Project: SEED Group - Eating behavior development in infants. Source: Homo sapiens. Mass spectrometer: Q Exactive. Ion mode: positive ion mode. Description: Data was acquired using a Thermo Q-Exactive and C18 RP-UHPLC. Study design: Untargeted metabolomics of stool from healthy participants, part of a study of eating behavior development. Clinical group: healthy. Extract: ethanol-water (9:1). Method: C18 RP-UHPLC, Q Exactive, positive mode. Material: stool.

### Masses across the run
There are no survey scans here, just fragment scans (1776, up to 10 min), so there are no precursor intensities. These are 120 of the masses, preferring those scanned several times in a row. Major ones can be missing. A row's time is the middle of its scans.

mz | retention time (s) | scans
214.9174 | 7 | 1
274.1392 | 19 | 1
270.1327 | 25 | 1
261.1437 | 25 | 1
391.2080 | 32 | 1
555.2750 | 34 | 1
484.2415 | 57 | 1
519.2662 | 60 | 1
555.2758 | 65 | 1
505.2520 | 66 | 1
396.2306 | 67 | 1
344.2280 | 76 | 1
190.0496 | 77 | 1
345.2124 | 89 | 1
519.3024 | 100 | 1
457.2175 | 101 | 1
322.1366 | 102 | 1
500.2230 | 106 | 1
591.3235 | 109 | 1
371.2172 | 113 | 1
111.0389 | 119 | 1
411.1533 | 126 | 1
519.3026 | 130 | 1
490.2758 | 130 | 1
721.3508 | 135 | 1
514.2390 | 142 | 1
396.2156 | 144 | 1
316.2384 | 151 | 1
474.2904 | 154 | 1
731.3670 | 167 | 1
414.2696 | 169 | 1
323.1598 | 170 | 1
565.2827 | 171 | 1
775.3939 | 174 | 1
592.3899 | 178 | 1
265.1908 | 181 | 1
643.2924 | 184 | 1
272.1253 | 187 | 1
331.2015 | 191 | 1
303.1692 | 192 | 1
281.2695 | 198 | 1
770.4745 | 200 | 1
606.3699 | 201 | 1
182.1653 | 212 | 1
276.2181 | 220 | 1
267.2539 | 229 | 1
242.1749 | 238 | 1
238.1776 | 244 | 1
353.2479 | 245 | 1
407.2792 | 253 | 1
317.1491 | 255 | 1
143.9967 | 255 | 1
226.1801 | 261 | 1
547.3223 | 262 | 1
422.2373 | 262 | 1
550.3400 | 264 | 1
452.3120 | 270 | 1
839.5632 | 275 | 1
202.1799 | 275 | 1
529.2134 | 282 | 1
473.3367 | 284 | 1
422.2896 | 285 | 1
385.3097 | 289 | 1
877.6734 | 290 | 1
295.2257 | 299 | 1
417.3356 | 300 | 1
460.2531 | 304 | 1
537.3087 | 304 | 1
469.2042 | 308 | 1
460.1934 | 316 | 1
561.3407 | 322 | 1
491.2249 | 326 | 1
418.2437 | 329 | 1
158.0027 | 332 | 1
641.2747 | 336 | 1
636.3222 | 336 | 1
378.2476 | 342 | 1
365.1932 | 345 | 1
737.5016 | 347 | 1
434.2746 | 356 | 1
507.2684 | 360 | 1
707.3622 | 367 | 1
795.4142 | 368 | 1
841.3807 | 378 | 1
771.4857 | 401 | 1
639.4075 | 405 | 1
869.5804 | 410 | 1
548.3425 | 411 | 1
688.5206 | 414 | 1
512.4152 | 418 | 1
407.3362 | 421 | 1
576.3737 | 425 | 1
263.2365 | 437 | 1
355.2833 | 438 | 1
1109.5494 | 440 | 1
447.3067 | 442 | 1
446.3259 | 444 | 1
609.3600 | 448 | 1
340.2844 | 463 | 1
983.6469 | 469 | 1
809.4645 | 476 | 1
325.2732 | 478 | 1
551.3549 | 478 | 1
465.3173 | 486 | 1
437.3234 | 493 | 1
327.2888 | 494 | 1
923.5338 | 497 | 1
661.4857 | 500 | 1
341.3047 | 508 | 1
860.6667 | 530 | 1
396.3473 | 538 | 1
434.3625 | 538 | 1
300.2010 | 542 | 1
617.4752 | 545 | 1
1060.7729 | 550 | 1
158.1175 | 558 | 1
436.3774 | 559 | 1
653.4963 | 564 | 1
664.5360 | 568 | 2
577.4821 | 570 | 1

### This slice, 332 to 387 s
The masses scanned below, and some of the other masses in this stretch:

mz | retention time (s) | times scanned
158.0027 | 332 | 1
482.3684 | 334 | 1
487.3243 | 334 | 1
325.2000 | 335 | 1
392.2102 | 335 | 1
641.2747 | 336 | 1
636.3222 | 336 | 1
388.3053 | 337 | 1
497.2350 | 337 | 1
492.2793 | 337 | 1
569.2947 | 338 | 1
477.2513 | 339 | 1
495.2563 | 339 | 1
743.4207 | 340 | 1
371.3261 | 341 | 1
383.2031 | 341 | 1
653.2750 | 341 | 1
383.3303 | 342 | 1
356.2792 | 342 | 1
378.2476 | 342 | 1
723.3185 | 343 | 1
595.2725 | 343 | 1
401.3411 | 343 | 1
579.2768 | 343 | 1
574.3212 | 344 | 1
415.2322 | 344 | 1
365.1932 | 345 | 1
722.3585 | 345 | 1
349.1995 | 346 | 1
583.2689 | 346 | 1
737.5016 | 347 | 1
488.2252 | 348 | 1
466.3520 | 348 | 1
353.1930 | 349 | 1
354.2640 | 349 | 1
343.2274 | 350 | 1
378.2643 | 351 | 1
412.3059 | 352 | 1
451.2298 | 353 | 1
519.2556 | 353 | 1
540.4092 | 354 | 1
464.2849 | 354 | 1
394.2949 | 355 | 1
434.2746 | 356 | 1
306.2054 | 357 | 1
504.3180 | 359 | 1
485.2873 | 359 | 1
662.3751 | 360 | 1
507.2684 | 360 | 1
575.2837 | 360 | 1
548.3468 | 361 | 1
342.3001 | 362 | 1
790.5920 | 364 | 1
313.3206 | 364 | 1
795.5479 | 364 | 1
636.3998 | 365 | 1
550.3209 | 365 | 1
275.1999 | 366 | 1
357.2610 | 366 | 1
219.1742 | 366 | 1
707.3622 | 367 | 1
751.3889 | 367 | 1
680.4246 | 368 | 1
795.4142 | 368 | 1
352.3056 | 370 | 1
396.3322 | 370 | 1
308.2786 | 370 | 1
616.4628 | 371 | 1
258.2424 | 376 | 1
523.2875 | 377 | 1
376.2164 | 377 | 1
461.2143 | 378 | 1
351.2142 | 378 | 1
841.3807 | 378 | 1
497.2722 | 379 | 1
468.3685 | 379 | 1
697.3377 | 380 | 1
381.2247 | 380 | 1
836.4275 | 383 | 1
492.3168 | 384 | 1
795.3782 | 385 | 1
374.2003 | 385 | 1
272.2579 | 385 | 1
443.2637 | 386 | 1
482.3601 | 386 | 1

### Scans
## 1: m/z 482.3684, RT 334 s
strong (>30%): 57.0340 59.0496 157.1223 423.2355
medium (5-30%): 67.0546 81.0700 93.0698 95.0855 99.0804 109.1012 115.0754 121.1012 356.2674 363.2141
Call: Ion C24H52NO8+, likely [M+NH4]+ of C24H48O8; structure open. (p = 0.84).
Fragment ions:
  57.0340 C3H5O+
  59.0496 C3H7O+
  67.0546 C5H7+
  81.0700 C6H9+
  93.0698 C7H9+
  95.0855 C7H11+
  99.0804 C6H11O+
  109.1012 C8H13+
  115.0754 C6H11O2+
  121.1012 C9H13+
  157.1223 C9H17O2+
Candidates for C24H48O8 [M+NH4]+, with the chance of each:
  0.10 C=CCOCC(C)OCC(C)OCC(C)OCC(C)OCC(C)OCC(C)OCC(C)O (in silico)
  0.08 1,5,9,13,17,21,25,29-octaoxacyclodotriacontane, C1COCCCOCCCOCCCOCCCOCCCOCCCOCCCOC1
  0.82 other

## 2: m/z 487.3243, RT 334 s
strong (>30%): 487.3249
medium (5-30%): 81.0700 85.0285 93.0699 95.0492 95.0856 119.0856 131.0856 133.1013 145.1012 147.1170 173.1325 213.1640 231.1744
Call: Elutes with scan 1, and together they fit one molecule, C24H48O8, as [M+NH4]+ there and [M+Na]+ here. Without that clue: Fragments with one fitting formula: 173.1325 C13H17+, 147.1170 C11H15+, 145.1012 C11H13+, 133.1013 C10H13+, 131.0856 C10H11+, 119.0856 C9H11+, 95.0856 C7H11+, 95.0492 C6H7O+, 93.0699 C7H9+, 85.0285 C4H5O2+, 81.0700 C6H9+.

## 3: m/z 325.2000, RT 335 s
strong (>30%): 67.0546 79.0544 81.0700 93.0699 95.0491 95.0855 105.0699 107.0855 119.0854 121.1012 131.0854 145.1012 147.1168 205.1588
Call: Fragments with one fitting formula: 147.1168 C11H15+, 145.1012 C11H13+, 131.0854 C10H11+, 121.1012 C9H13+, 119.0854 C9H11+, 107.0855 C8H11+, 105.0699 C8H9+, 95.0855 C7H11+, 95.0491 C6H7O+, 93.0699 C7H9+, 81.0700 C6H9+, 79.0544 C6H7+, 67.0546 C5H7+.

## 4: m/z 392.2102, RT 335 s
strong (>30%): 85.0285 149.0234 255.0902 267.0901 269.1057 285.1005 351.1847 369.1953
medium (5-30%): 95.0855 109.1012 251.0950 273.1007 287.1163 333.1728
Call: Fragments with one fitting formula: 109.1012 C8H13+, 95.0855 C7H11+, 85.0285 C4H5O2+.

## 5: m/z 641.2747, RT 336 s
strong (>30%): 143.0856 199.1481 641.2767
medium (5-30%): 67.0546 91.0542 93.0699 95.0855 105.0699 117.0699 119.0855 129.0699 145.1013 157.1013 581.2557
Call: Neutral losses: C2H4O2 to 581.2557. Ranked ion formulas (unconfirmed): C26H45N2O16+ 0.53; C38H41O9+ 0.34. Assuming C26H45N2O16+: peaks explained: 581.2557 C24H41N2O14+, 199.1481 C15H19+, 157.1013 C12H13+, 145.1013 C11H13+, 143.0856 C11H11+, 129.0699 C10H9+, 119.0855 C9H11+, 117.0699 C9H9+, 105.0699 C8H9+, 95.0855 C7H11+, 93.0699 C7H9+, 91.0542 C7H7+, 67.0546 C5H7+.

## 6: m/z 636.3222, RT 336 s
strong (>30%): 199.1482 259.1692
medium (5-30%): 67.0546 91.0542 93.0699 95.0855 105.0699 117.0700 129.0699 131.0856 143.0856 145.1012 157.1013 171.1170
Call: Fragments with one fitting formula: 171.1170 C13H15+, 157.1013 C12H13+, 145.1012 C11H13+, 143.0856 C11H11+, 131.0856 C10H11+, 129.0699 C10H9+, 117.0700 C9H9+, 105.0699 C8H9+, 95.0855 C7H11+, 93.0699 C7H9+, 91.0542 C7H7+, 67.0546 C5H7+.

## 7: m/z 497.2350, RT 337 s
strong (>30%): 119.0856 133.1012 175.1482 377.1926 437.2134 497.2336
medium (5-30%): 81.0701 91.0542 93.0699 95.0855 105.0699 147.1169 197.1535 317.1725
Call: Neutral losses: C2H4O2 to 437.2134, C6H12O6 to 317.1725. Fragments with one fitting formula: 147.1169 C11H15+, 133.1012 C10H13+, 119.0856 C9H11+, 105.0699 C8H9+, 95.0855 C7H11+, 93.0699 C7H9+, 91.0542 C7H7+, 81.0701 C6H9+. Often a marker: 91.0542 (benzyl or tropylium); isomers are possible. Ranked ion formulas (unconfirmed): C23H38NaO10+ 0.09.

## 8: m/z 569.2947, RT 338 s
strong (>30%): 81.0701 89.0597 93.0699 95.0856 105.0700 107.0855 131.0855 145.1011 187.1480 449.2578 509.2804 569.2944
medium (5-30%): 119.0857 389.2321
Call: Neutral losses: C6H12O6 to 389.2321. Fragments with one fitting formula: 145.1011 C11H13+, 131.0855 C10H11+, 119.0857 C9H11+, 107.0855 C8H11+, 105.0700 C8H9+, 95.0856 C7H11+, 93.0699 C7H9+, 89.0597 C4H9O2+, 81.0701 C6H9+. Often a marker: 89.0597 (polyethylene glycol unit); isomers are possible.

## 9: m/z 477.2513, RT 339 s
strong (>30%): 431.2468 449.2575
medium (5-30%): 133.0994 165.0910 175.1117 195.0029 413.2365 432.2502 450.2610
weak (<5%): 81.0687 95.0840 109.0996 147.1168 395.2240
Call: Neutral losses: CO to 449.2575, CH2O2 to 431.2468, CH2O2 + H2O to 413.2365.

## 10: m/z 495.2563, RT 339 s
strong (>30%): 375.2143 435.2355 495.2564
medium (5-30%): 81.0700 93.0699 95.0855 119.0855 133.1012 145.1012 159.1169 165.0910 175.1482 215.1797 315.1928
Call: Ion C24H40NaO9+, likely [M+Na]+ of C24H40O9; structure open. (p = 0.78).
Fragment ions:
  81.0700 C6H9+
  93.0699 C7H9+
  95.0855 C7H11+
  119.0855 C9H11+
  133.1012 C10H13+
  145.1012 C11H13+
  159.1169 C12H15+
  165.0910 C10H13O2+
  175.1482 C13H19+
  215.1797 C16H23+
  315.1928 C18H28NaO3+ (loss of C6H12O6)
  375.2143 C20H32NaO5+ (loss of C4H8O4)
  435.2355 C22H36NaO7+ (loss of C2H4O2)
  495.2564 precursor

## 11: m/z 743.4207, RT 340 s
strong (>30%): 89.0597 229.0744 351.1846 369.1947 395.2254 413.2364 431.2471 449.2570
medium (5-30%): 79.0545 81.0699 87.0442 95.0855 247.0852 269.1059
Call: Tentative composition C36H64NaO14+. This ion alone may not settle the call.

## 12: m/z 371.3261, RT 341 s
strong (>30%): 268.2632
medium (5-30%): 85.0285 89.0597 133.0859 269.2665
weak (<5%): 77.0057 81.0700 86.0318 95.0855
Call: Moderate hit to Myristamidopropyl betaine, CCCCCCCCCCCCCC(=O)NCCC[N+](C)(C)CC(=O)O; C21H43N2O3 as [M]+. The formula is firmer than the structure. The spectrum does not place double bonds or branches.
Fragment ions:
  81.0700 C6H9+
  95.0855 C7H11+
  268.2632 C17H34NO+ (loss of C4H9NO2)

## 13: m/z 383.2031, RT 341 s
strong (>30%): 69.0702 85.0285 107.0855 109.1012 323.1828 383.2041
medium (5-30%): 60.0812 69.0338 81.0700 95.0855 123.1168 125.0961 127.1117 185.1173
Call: Ion C18H32NaO7+, likely [M+Na]+ of C18H32O7; structure open. This scan alone may not settle the call. (p = 0.90).
Fragment ions:
  69.0338 C4H5O+
  69.0702 C5H9+
  81.0700 C6H9+
  85.0285 C4H5O2+
  95.0855 C7H11+
  107.0855 C8H11+
  109.1012 C8H13+
  123.1168 C9H15+
  125.0961 C8H13O+
  127.1117 C8H15O+
  185.1173 C10H17O3+ (loss of C8H15NaO4)
  323.1828 C16H28NaO5+ (loss of C2H4O2)
  383.2041 precursor

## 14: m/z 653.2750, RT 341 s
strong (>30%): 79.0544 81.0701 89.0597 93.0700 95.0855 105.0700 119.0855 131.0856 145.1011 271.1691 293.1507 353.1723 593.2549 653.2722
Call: Neutral losses: C2H4O2 to 593.2549. Ranked ion formulas (unconfirmed): C27H45N2O16+ 0.54. Assuming C27H45N2O16+: fragments: 593.2549 C25H41N2O14+, 353.1723 C17H25N2O6+, 293.1507 C15H21N2O4+, 271.1691 C18H23O2+, 145.1011 C11H13+, 131.0856 C10H11+, 119.0855 C9H11+, 105.0700 C8H9+, 95.0855 C7H11+, 93.0700 C7H9+, 89.0597 C4H9O2+, 81.0701 C6H9+, 79.0544 C6H7+.

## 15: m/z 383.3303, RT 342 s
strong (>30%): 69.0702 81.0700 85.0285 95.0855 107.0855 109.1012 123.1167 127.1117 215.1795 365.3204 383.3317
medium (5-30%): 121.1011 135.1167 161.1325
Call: Ion formula C27H43O+; adduct and structure open. (p = 1.00). Class: Steroids and steroid derivatives.
Fragment ions:
  69.0702 C5H9+
  81.0700 C6H9+
  95.0855 C7H11+
  107.0855 C8H11+
  109.1012 C8H13+
  121.1011 C9H13+
  123.1167 C9H15+
  127.1117 C8H15O+
  135.1167 C10H15+
  161.1325 C12H17+
  215.1795 C16H23+ (loss of C11H20O)
  365.3204 C27H41+ (loss of H2O)
  383.3317 precursor

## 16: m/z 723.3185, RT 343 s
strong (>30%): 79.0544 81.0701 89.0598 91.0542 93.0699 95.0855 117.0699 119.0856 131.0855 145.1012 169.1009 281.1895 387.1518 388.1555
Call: Tentative composition C34H52NaO15+. This ion alone may not settle the call. (p = 0.73).
Fragment ions:
  79.0544 C6H7+
  81.0701 C6H9+
  89.0598 C4H9O2+
  91.0542 C7H7+
  93.0699 C7H9+
  95.0855 C7H11+
  117.0699 C9H9+
  119.0856 C9H11+
  131.0855 C10H11+
  145.1012 C11H13+
  169.1009 C13H13+
  281.1895 C20H25O+

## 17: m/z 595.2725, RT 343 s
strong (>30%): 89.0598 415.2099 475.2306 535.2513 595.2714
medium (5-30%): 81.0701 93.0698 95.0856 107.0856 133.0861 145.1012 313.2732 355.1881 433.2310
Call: Tentative composition C28H44NaO12+. This ion alone may not settle the call. (p = 0.54).
Fragment ions:
  81.0701 C6H9+
  89.0598 C4H9O2+
  93.0698 C7H9+
  95.0856 C7H11+
  107.0856 C8H11+
  133.0861 C6H13O3+
  145.1012 C11H13+
  313.2732 C19H37O3+
  355.1881 C20H28NaO4+
  415.2099 C22H32NaO6+ (loss of C6H12O6)
  535.2513 C26H40NaO10+ (loss of C2H4O2)
  595.2714 precursor

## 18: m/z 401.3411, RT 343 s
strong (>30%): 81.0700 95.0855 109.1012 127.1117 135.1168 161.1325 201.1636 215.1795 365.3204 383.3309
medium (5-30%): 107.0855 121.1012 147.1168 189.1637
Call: C27H44O2, [M+H]+: 24-oxocholesterol (LMST01010133) or an isomer (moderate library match). CC(C)C(=O)CCC(C)C1CCC2C3CC=C4CC(O)CCC4(C)C3CCC12C.
Fragment ions:
  81.0700 C6H9+
  95.0855 C7H11+
  107.0855 C8H11+
  109.1012 C8H13+
  121.1012 C9H13+
  127.1117 C8H15O+
  135.1168 C10H15+
  147.1168 C11H15+
  161.1325 C12H17+
  189.1637 C14H21+
  201.1636 C15H21+
  215.1795 C16H23+ (loss of C11H22O2)
  365.3204 C27H41+ (loss of 2 H2O)
  383.3309 C27H43O+ (loss of H2O)

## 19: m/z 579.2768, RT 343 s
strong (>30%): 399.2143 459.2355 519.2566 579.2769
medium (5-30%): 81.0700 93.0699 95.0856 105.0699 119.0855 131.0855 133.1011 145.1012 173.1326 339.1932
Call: Tentative composition C28H44NaO11+. (p = 0.59).
Fragment ions:
  81.0700 C6H9+
  93.0699 C7H9+
  95.0856 C7H11+
  105.0699 C8H9+
  119.0855 C9H11+
  131.0855 C10H11+
  133.1011 C10H13+
  145.1012 C11H13+
  173.1326 C13H17+
  339.1932 C20H28NaO3+
  399.2143 C22H32NaO5+ (loss of C6H12O6)
  519.2566 C26H40NaO9+ (loss of C2H4O2)
  579.2769 precursor

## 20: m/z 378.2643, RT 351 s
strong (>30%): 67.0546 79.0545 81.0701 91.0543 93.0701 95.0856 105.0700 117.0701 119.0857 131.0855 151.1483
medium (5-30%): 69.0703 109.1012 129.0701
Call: Ion formula C22H36NO4+; adduct and structure open. (p = 1.00).
Fragment ions:
  67.0546 C5H7+
  69.0703 C5H9+
  79.0545 C6H7+
  81.0701 C6H9+
  91.0543 C7H7+
  93.0701 C7H9+
  95.0856 C7H11+
  105.0700 C8H9+
  109.1012 C8H13+
  117.0701 C9H9+
  119.0857 C9H11+
  129.0701 C10H9+
  131.0855 C10H11+
  151.1483 C11H19+

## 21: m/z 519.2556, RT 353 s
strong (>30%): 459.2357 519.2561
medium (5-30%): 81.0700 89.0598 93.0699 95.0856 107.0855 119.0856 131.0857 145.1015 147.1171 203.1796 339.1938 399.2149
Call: Ion C26H40NaO9+, likely [M+Na]+ of C26H40O9; structure open. (p = 0.97).
Fragment ions:
  81.0700 C6H9+
  89.0598 C4H9O2+
  93.0699 C7H9+
  95.0856 C7H11+
  107.0855 C8H11+
  119.0856 C9H11+
  131.0857 C10H11+
  145.1015 C11H13+
  147.1171 C11H15+
  203.1796 C15H23+
  339.1938 C20H28NaO3+ (loss of C6H12O6)
  459.2357 C24H36NaO7+ (loss of C2H4O2)
  519.2561 precursor

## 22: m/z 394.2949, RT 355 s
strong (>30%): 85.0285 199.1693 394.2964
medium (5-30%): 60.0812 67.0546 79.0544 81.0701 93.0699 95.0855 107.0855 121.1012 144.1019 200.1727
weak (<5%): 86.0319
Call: Ion formula C23H40NO4+; adduct and structure open. (p = 1.00). Class: Fatty Acyls.
Fragment ions:
  60.0812 C3H10N+
  67.0546 C5H7+
  79.0544 C6H7+
  81.0701 C6H9+
  85.0285 C4H5O2+
  93.0699 C7H9+
  95.0855 C7H11+
  107.0855 C8H11+
  121.1012 C9H13+
  144.1019 C7H14NO2+
  199.1693 C12H23O2+ (loss of C11H17NO2)
  394.2964 precursor

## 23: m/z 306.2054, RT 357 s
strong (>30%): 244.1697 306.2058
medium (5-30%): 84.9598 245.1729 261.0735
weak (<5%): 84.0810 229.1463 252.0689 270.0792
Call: Ion formula C18H28NO3+; adduct and structure open. Possibly formed in the source. (p = 0.97).
Fragment ions:
  84.0810 C5H10N+
  244.1697 C16H22NO+ (loss of C2H6O2)
  306.2058 precursor

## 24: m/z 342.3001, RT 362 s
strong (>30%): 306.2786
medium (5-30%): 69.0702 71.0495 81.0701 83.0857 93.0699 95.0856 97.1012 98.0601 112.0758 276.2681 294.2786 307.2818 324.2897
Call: Ion C20H40NO3+, likely [M+H]+ of C20H39NO3; structure open. (p = 0.91).
Fragment ions:
  69.0702 C5H9+
  71.0495 C4H7O+
  81.0701 C6H9+
  83.0857 C6H11+
  93.0699 C7H9+
  95.0856 C7H11+
  97.1012 C7H13+
  98.0601 C5H8NO+
  112.0758 C6H10NO+
  276.2681 C19H34N+
  294.2786 C19H36NO+ (loss of CH4O2)
  306.2786 C20H36NO+ (loss of 2 H2O)
  324.2897 C20H38NO2+ (loss of H2O)

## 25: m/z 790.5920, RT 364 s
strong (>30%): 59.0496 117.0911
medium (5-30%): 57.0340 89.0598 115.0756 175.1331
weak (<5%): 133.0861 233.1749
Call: Likely CC(O)COC(C)COC(C)COC(C)COC(C)COC(C)COC(C)COC(C)COC(C)COC(C)COC(C)COC(C)COC(C)CO (C39H80O14, [M+NH4]+). (p = 0.77). Class: Organooxygen compounds.
Fragment ions:
  57.0340 C3H5O+
  59.0496 C3H7O+
  89.0598 C4H9O2+ from *COC(C)CO
  115.0756 C6H11O2+
  117.0911 C6H13O2+
  133.0861 C6H13O3+
  175.1331 C9H19O3+
Candidates for C39H80O14 [M+NH4]+, with the chance of each:
  0.77 CC(O)COC(C)COC(C)COC(C)COC(C)COC(C)COC(C)COC(C)COC(C)COC(C)COC(C)COC(C)COC(C)CO
  0.23 other

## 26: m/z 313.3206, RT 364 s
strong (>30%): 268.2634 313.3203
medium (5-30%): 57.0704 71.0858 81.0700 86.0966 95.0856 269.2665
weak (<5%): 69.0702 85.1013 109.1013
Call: Likely N-[3-(dimethylamino)propyl]tetradecanamide, CCCCCCCCCCCCCC(=O)NCCCN(C)C or a close isomer (C19H40N2O, [M+H]+). (p = 0.77). Class: Fatty Acyls.
Fragment ions:
  57.0704 C4H9+
  71.0858 C5H11+
  81.0700 C6H9+
  86.0966 C5H12N+
  95.0856 C7H11+
  268.2634 C17H34NO+ (loss of C2H7N)
  313.3203 precursor

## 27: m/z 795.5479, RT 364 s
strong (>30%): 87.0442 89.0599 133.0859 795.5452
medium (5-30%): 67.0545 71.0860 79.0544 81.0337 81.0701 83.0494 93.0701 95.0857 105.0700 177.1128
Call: Comes out with scan 25, and the two masses fit one molecule, C39H80O14, as [M+NH4]+ there and [M+Na]+ here. From this scan alone: Fragments with one fitting formula: 133.0859 C6H13O3+, 105.0700 C8H9+, 95.0857 C7H11+, 93.0701 C7H9+, 89.0599 C4H9O2+, 87.0442 C4H7O2+, 83.0494 C5H7O+, 81.0701 C6H9+, 81.0337 C5H5O+, 79.0544 C6H7+, 71.0860 C5H11+, 67.0545 C5H7+. Often a marker: 133.0859 (polyethylene glycol unit), 89.0599 (polyethylene glycol unit); isomers are possible.

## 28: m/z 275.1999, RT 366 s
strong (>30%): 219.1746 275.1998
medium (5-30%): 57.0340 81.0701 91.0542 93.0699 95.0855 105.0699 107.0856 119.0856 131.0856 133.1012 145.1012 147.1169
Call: Ion formula C18H27O2+; adduct and structure open. (p = 1.00).
Fragment ions:
  57.0340 C3H5O+
  81.0701 C6H9+ (loss of C12H18O2)
  91.0542 C7H7+ (loss of C11H20O2)
  93.0699 C7H9+ (loss of C11H18O2)
  95.0855 C7H11+ (loss of C11H16O2)
  105.0699 C8H9+ (loss of C10H18O2)
  107.0856 C8H11+ (loss of C10H16O2)
  119.0856 C9H11+ (loss of C9H16O2)
  131.0856 C10H11+ (loss of C8H16O2)
  133.1012 C10H13+ (loss of C8H14O2)
  145.1012 C11H13+ (loss of C7H14O2)
  147.1169 C11H15+ (loss of C7H12O2)
  219.1746 C15H23O+ (loss of C3H4O)
  275.1998 precursor

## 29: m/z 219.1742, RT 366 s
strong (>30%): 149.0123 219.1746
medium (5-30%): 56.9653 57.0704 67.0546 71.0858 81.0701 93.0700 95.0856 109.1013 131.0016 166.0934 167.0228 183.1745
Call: Ion formula C15H23O+; adduct and structure open.

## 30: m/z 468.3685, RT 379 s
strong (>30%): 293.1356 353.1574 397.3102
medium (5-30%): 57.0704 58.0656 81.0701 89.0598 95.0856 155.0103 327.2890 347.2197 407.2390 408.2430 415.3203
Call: Tentative composition C27H50NO5+. Much of the strong signal is not assigned to this ion.

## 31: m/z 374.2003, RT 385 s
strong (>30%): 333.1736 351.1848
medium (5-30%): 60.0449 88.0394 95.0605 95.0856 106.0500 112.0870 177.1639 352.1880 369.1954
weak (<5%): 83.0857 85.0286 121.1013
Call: Fragments with one fitting formula: 106.0500 C3H8NO3+, 95.0856 C7H11+, 95.0605 C5H7N2+, 88.0394 C3H6NO2+, 60.0449 C2H6NO+.

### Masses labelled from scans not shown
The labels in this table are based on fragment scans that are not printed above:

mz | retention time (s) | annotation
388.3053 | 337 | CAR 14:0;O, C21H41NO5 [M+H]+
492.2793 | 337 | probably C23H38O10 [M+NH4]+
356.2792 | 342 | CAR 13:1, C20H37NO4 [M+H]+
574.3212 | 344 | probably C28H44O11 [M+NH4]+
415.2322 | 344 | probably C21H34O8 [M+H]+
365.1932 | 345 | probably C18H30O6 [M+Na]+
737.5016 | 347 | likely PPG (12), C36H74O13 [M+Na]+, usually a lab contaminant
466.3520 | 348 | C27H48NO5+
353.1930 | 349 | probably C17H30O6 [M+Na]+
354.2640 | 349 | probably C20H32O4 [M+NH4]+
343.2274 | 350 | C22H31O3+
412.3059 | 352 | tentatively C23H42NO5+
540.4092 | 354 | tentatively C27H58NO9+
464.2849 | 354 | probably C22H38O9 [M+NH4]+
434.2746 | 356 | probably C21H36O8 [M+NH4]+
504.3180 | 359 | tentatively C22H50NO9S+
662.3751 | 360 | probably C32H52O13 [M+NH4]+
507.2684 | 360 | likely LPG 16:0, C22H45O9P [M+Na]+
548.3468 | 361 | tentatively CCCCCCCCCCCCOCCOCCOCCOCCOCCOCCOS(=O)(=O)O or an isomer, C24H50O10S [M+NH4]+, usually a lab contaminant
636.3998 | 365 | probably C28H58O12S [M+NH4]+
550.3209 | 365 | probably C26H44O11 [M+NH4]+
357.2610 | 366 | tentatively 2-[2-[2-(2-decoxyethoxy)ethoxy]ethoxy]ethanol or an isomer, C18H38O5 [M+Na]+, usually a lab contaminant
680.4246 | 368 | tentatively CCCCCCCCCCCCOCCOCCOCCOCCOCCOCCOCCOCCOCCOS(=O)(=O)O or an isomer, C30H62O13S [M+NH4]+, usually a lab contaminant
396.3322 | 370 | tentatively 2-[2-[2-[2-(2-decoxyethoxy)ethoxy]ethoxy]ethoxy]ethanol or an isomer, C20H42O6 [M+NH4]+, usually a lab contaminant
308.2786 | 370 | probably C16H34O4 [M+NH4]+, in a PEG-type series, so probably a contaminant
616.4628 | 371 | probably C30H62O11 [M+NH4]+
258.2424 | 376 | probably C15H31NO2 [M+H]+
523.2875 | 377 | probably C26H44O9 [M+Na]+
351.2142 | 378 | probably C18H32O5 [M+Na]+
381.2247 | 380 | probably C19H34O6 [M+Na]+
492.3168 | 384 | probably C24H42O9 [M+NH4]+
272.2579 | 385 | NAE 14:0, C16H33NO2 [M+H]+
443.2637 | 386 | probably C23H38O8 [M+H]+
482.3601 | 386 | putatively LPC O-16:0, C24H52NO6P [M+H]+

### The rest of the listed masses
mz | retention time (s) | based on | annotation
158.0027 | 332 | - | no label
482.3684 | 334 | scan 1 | probably C24H48O8 [M+NH4]+
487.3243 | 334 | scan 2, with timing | probably [M+Na]+ of the molecule that gives 482.3684 (C24H48O8)
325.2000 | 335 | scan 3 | no label
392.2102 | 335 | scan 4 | no label
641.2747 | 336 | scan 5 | no label
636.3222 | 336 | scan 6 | no label
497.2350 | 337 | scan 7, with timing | probably [M+Na]+ of the molecule that gives 492.2793 (C23H38O10)
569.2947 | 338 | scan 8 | no label
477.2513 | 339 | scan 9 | no label
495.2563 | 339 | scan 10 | probably C24H40O9 [M+Na]+
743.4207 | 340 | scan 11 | tentatively C36H64NaO14+
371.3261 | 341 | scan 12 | tentatively Myristamidopropyl betaine or an isomer, C21H43N2O3 [M]+, usually a lab contaminant
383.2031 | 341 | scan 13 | probably C18H32O7 [M+Na]+
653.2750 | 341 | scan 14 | no label
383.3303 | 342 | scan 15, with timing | probably [M+H-H2O]+ of the molecule that gives 401.3411 (tentatively 24-oxocholesterol (LMST01010133) or an isomer)
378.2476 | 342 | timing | probably [M+NH4]+ of the molecule that gives 383.2031 (C18H32O7)
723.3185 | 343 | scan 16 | tentatively C34H52NaO15+
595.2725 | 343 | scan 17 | tentatively C28H44NaO12+
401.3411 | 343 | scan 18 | tentatively 24-oxocholesterol (LMST01010133) or an isomer, C27H44O2 [M+H]+
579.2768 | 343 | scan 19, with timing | probably [M+Na]+ of the molecule that gives 574.3212 (C28H44O11)
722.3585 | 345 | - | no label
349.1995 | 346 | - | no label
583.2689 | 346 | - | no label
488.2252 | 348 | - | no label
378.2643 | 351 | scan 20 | C22H36NO4+
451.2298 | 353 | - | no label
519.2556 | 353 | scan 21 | probably C26H40O9 [M+Na]+
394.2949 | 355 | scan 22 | C23H40NO4+
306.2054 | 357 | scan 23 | probably C18H28NO3+
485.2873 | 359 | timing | probably [M+H]+ of the molecule that gives 507.2684 (likely LPG 16:0)
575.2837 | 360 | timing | probably [M+2Na-H]+ of the molecule that gives 548.3468 (tentatively CCCCCCCCCCCCOCCOCCOCCOCCOCCOCCOS(=O)(=O)O or an isomer), usually a lab contaminant
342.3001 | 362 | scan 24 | probably C20H39NO3 [M+H]+
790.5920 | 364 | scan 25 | likely CC(O)COC(C)COC(C)COC(C)COC(C)COC(C)COC(C)COC(C)COC(C)COC(C)COC(C)COC(C)COC(C)CO, C39H80O14 [M+NH4]+, usually a lab contaminant
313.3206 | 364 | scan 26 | likely N-[3-(dimethylamino)propyl]tetradecanamide or an isomer, C19H40N2O [M+H]+, usually a lab contaminant
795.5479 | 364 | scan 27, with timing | probably [M+Na]+ of the molecule that gives 790.5920 (C39H80O14), usually a lab contaminant
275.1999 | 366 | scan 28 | C18H27O2+
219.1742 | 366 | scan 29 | probably C15H23O+
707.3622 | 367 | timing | probably [M+2Na-H]+ of the molecule that gives 680.4246 (C30H62O13S), usually a lab contaminant
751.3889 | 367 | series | likely a PEG-type polymer or detergent, in a series 44.026 Da apart in neutral mass
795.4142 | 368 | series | likely a PEG-type polymer or detergent, in a series 44.026 Da apart in neutral mass
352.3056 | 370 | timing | probably [M+NH4]+ of the molecule that gives 357.2610 (C18H38O5), usually a lab contaminant
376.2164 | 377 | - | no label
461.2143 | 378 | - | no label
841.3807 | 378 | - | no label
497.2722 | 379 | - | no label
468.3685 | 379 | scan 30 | tentatively C27H50NO5+ (the spectrum may be mixed)
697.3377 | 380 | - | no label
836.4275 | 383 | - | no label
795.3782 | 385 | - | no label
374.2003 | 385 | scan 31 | no label

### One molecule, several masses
- At 334 s, 2 masses probably come from one molecule, C24H48O8: 482.3684 [M+NH4]+ and 487.3243 [M+Na]+.
- At 337 s, 2 masses probably come from one molecule, C23H38O10: 492.2793 [M+NH4]+ and 497.2350 [M+Na]+.
- At 341 s, 2 masses probably come from one molecule, C18H32O7: 383.2031 [M+Na]+ and 378.2476 [M+NH4]+.
- At 343 s, 2 masses probably come from one molecule, tentatively 24-oxocholesterol (LMST01010133) or an isomer (C27H44O2): 401.3411 [M+H]+ and 383.3303 [M+H-H2O]+.
- At 344 s, 2 masses probably come from one molecule, C28H44O11: 574.3212 [M+NH4]+ and 579.2768 [M+Na]+.
- At 360 s, 2 masses probably come from one molecule, likely LPG 16:0 (C22H45O9P): 507.2684 [M+Na]+ and 485.2873 [M+H]+.
- At 361 s, 2 masses probably come from one molecule, tentatively CCCCCCCCCCCCOCCOCCOCCOCCOCCOCCOS(=O)(=O)O or an isomer (C24H50O10S), usually a lab contaminant: 548.3468 [M+NH4]+ and 575.2837 [M+2Na-H]+.
- At 364 s, 2 masses probably come from one molecule, likely CC(O)COC(C)COC(C)COC(C)COC(C)COC(C)COC(C)COC(C)COC(C)COC(C)COC(C)COC(C)COC(C)CO (C39H80O14), usually a lab contaminant: 790.5920 [M+NH4]+ and 795.5479 [M+Na]+.
- At 366 s, 2 masses probably come from one molecule, tentatively 2-[2-[2-(2-decoxyethoxy)ethoxy]ethoxy]ethanol or an isomer (C18H38O5), usually a lab contaminant: 357.2610 [M+Na]+ and 352.3056 [M+NH4]+.
- At 368 s, 2 masses probably come from one molecule, tentatively CCCCCCCCCCCCOCCOCCOCCOCCOCCOCCOCCOCCOCCOS(=O)(=O)O or an isomer (C30H62O13S), usually a lab contaminant: 680.4246 [M+NH4]+ and 707.3622 [M+2Na-H]+.